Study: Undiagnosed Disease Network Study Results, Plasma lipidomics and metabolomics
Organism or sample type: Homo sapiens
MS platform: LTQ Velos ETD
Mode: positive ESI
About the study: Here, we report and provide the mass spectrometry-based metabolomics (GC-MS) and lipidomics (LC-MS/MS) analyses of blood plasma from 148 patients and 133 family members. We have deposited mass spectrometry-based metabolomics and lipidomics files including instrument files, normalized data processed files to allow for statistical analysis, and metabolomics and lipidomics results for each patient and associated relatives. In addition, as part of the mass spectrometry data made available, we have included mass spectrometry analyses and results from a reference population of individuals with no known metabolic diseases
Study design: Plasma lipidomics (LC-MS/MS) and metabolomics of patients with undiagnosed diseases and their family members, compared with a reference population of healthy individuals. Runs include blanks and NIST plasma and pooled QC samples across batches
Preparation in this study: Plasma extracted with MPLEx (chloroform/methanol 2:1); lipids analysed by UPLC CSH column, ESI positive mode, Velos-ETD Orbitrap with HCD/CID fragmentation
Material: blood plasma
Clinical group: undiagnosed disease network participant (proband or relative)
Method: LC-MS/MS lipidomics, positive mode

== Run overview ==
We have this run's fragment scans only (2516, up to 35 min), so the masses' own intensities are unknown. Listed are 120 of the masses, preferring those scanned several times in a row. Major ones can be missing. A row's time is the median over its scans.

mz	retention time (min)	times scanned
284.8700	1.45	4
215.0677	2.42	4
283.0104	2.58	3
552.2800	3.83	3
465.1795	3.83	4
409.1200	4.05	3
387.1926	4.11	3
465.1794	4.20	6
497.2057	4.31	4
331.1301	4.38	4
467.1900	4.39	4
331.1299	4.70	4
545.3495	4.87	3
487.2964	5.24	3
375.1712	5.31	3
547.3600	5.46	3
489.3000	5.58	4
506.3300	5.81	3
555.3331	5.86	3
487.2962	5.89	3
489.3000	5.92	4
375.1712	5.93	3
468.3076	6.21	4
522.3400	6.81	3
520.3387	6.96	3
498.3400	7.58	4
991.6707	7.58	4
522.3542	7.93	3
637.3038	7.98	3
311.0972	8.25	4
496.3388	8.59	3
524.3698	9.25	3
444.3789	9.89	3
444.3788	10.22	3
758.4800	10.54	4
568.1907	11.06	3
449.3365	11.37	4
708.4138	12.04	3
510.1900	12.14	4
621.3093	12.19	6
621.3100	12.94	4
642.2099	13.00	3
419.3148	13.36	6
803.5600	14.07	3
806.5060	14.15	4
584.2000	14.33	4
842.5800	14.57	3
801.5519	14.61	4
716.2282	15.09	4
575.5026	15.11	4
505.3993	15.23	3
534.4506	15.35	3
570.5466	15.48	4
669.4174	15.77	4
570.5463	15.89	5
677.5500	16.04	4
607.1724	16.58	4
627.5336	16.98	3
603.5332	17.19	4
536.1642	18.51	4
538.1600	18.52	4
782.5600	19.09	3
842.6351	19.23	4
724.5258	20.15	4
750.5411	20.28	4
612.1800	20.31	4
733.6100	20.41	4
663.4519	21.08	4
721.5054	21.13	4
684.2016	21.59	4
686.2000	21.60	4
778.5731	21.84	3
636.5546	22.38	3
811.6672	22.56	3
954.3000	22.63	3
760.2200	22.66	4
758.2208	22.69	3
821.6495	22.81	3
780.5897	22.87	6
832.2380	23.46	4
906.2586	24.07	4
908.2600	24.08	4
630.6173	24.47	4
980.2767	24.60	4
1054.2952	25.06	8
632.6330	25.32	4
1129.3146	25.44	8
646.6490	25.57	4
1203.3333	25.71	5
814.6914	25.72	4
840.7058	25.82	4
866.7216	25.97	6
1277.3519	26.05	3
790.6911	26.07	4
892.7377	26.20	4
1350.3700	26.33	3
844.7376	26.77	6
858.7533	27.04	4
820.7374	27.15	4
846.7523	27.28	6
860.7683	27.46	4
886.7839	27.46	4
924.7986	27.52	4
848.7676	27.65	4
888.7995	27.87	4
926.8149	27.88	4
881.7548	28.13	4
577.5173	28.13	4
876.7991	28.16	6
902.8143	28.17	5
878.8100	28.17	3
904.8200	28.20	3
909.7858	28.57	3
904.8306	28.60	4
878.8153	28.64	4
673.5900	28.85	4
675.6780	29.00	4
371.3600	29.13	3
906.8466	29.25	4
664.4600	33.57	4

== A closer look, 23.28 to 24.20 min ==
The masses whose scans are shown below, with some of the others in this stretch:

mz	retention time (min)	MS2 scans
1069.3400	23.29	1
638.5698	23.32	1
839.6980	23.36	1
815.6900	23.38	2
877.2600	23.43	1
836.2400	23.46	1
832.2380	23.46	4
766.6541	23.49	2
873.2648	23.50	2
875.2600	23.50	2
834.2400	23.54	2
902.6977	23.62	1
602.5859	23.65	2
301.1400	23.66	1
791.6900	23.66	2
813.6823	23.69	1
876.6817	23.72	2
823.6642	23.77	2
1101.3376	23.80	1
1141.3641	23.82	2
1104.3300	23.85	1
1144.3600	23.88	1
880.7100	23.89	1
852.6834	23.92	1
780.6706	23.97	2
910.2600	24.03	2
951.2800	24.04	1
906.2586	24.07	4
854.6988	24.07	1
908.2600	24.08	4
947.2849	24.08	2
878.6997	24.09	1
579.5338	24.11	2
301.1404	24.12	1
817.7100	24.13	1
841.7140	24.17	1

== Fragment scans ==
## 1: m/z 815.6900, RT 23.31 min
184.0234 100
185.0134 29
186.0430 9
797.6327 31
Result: Ion formula probably C47H94N2O6P+. The selected precursor is its M+2 isotope peak.

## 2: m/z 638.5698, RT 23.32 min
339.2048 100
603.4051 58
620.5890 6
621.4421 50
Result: Ion formula probably C39H76NO5+. A better scan would help confirm this. Much of the strong signal is not assigned to this ion.

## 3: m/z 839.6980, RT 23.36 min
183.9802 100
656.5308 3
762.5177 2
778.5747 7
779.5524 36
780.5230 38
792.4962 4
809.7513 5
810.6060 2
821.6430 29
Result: Ion formula probably C49H96N2O6P+. A better scan would help confirm this. Much of the strong signal is not assigned to this ion.

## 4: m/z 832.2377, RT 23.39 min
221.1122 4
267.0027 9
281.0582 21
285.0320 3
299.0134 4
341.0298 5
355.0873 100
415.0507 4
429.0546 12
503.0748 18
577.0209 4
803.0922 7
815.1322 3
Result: Likely siloxane background ion. A better scan would help confirm this. Confidence 0.93.

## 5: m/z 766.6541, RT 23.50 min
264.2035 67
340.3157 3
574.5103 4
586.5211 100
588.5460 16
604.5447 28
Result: Ion formula probably C46H88NO7+. A better scan would help confirm this.

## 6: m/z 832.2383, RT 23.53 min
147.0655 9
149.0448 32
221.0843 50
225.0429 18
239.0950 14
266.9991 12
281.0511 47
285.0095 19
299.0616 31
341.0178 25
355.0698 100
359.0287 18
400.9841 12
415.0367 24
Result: Low-mass fragments fit 149.0448 C5H9O5+, 147.0655 C6H11O4+. No confident formula. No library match.

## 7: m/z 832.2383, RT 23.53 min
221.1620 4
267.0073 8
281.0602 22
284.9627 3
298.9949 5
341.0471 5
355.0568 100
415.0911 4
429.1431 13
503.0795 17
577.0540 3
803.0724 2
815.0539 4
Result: Likely siloxane background ion. A better scan would help confirm this. Confidence 0.93.

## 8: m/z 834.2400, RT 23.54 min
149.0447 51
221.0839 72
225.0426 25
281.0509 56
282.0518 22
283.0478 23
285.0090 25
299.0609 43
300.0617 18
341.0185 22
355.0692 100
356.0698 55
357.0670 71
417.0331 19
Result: Low-mass fragments fit 149.0447 C5H9O5+. No confident formula. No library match.

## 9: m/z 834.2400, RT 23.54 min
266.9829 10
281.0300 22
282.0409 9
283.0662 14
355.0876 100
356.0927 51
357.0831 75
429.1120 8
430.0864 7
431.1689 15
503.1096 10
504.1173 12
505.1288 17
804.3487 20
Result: Likely siloxane background ion. A better scan would help confirm this. Confidence 0.93.

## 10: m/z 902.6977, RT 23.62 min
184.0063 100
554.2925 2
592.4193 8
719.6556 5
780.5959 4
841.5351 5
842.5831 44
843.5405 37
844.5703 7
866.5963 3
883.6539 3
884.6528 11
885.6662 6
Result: Ion formula probably C54H97NO7P+. A better scan would help confirm this. Confidence 0.75.

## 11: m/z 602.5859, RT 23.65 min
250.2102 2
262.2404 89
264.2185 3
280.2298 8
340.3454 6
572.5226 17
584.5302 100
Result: Ion formula C40H76NO2+; adduct and structure open. A better scan would help confirm this. Much of the strong signal is not assigned to this ion.

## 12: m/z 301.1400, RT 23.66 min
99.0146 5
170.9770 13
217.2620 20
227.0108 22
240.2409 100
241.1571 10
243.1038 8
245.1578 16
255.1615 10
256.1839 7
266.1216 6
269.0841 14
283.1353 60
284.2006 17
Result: Ion formula C16H22NaO4+; adduct and structure open. Another ion of the same compound would help confirm this.

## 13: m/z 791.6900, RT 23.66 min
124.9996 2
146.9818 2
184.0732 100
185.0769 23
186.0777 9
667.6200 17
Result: A weak lead: PE-Cer 43:0;O2, C45H93N2O6P, [M+H]+. The selected precursor is its M+2 isotope peak. Confidence 0.55.

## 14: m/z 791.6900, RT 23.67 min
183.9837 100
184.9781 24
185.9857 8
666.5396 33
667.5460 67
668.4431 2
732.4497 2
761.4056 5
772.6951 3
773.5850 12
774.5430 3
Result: Ion formula probably C45H94N2O6P+. The selected precursor is its M+2 isotope peak.

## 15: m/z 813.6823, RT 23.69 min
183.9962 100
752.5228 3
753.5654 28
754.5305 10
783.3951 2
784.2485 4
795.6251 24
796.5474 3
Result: Ion formula probably C47H94N2O6P+. A better scan would help confirm this.

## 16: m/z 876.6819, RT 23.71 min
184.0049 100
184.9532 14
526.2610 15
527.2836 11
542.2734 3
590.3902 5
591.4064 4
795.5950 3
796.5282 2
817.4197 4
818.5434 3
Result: Ion formula probably C52H95NO7P+. A better scan would help confirm this. Much of the strong signal is not assigned to this ion.

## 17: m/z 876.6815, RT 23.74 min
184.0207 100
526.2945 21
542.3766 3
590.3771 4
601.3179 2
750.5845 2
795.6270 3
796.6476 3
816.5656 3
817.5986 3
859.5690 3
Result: Ion formula probably C52H95NO7P+. A better scan would help confirm this. Much of the strong signal is not assigned to this ion.

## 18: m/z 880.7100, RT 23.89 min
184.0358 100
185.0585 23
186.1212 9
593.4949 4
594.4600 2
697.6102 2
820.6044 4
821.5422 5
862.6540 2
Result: Ion formula probably C52H99NO7P+. A better scan would help confirm this.

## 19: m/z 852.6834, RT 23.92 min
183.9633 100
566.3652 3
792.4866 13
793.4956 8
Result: Likely formula C50H94NO7P ([M+H]+, ion C50H95NO7P+). Confidence 0.89. Class: Glycerophospholipids. A better scan would help confirm this.
Peak assignments: 183.9633 C2H3NO7P+

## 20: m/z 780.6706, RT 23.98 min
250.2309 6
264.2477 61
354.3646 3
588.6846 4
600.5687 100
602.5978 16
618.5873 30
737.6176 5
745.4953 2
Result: Likely formula C47H91NO8 ([M+H-H2O]+, ion C47H90NO7+). Confidence 0.92. Class: Sphingolipids. A better scan would help confirm this.

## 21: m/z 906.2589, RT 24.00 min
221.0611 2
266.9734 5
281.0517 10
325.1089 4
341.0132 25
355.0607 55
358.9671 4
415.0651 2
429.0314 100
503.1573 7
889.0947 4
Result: Likely siloxane background ion. A better scan would help confirm this. Confidence 0.93.

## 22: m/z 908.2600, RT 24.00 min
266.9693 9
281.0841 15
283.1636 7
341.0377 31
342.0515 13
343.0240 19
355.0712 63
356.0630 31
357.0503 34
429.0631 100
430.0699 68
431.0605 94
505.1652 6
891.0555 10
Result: Likely siloxane background ion. A better scan would help confirm this. Confidence 0.93.

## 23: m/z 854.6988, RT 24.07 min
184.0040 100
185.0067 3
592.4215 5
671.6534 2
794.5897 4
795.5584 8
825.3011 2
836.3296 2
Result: Ion formula probably C50H97NO7P+. A better scan would help confirm this.

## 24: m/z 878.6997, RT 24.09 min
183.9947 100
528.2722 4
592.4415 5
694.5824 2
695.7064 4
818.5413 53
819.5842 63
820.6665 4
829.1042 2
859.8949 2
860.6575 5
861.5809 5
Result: Ion formula probably C52H97NO7P+. A better scan would help confirm this.

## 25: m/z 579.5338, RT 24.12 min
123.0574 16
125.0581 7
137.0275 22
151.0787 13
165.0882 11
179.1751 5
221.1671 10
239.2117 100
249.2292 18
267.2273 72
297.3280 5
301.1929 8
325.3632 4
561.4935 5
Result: Ion formula C37H71O4+; adduct and structure open. A better scan would help confirm this.

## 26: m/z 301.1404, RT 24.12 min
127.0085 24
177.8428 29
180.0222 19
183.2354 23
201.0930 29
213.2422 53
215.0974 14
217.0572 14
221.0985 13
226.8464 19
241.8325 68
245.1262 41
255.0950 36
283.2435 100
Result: Ion formula C16H22NaO4+; adduct and structure open. Another ion of the same compound would help confirm this.

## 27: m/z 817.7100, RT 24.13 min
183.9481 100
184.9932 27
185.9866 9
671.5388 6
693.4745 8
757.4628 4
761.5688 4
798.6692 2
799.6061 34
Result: Ion formula probably C47H98N2O6P+. A better scan would help confirm this. Much of the strong signal is not assigned to this ion.

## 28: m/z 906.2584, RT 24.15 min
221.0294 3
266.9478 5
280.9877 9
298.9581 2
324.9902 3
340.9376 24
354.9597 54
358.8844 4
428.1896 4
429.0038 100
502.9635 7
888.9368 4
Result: Likely siloxane background ion. A better scan would help confirm this. Confidence 0.93.

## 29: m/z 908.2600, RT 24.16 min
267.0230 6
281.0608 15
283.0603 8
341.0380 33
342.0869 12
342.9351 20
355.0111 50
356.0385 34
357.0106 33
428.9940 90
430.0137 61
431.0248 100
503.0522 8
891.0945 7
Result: Likely siloxane background ion. A better scan would help confirm this. Confidence 0.93.

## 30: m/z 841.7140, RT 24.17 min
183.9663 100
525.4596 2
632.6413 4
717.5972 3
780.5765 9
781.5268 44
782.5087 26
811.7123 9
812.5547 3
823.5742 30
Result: Ion formula C49H98N2O6P+; adduct and structure open. A better scan would help confirm this.

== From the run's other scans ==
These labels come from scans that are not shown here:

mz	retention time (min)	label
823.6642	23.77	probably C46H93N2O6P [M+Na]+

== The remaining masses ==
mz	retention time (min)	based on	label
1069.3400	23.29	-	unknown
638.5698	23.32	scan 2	tentatively C39H76NO5+ (the spectrum may be mixed)
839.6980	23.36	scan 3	tentatively C49H96N2O6P+ (the spectrum may be mixed)
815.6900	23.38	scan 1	perhaps an isotope peak of C47H94N2O6P+
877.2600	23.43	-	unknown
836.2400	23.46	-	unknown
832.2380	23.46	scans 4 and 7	probably a siloxane background ion
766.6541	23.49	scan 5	tentatively C46H88NO7+
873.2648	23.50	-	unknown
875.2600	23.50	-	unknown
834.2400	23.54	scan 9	probably a siloxane background ion
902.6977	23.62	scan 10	tentatively C54H97NO7P+
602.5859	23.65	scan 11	probably C40H76NO2+ (the spectrum may be mixed)
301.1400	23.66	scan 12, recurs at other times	probably C16H22NaO4+ (perhaps background, or a peak's tail)
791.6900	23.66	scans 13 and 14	perhaps an isotope peak of C45H94N2O6P+
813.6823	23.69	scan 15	tentatively C47H94N2O6P+
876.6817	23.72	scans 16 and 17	tentatively C52H95NO7P+ (the spectrum may be mixed)
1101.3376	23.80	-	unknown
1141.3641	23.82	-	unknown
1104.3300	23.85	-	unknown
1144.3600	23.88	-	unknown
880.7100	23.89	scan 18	tentatively C52H99NO7P+
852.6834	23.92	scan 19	probably C50H94NO7P [M+H]+
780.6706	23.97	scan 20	probably C47H91NO8 [M+H-H2O]+
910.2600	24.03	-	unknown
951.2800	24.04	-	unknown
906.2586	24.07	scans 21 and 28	probably a siloxane background ion
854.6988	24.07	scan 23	tentatively C50H97NO7P+
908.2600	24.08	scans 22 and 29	probably a siloxane background ion
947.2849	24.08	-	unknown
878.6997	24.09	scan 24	tentatively C52H97NO7P+
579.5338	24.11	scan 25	probably C37H71O4+
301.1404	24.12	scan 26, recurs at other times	probably C16H22NaO4+ (perhaps background, or a peak's tail)
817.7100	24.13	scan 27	tentatively C47H98N2O6P+ (the spectrum may be mixed)
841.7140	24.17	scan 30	probably C49H98N2O6P+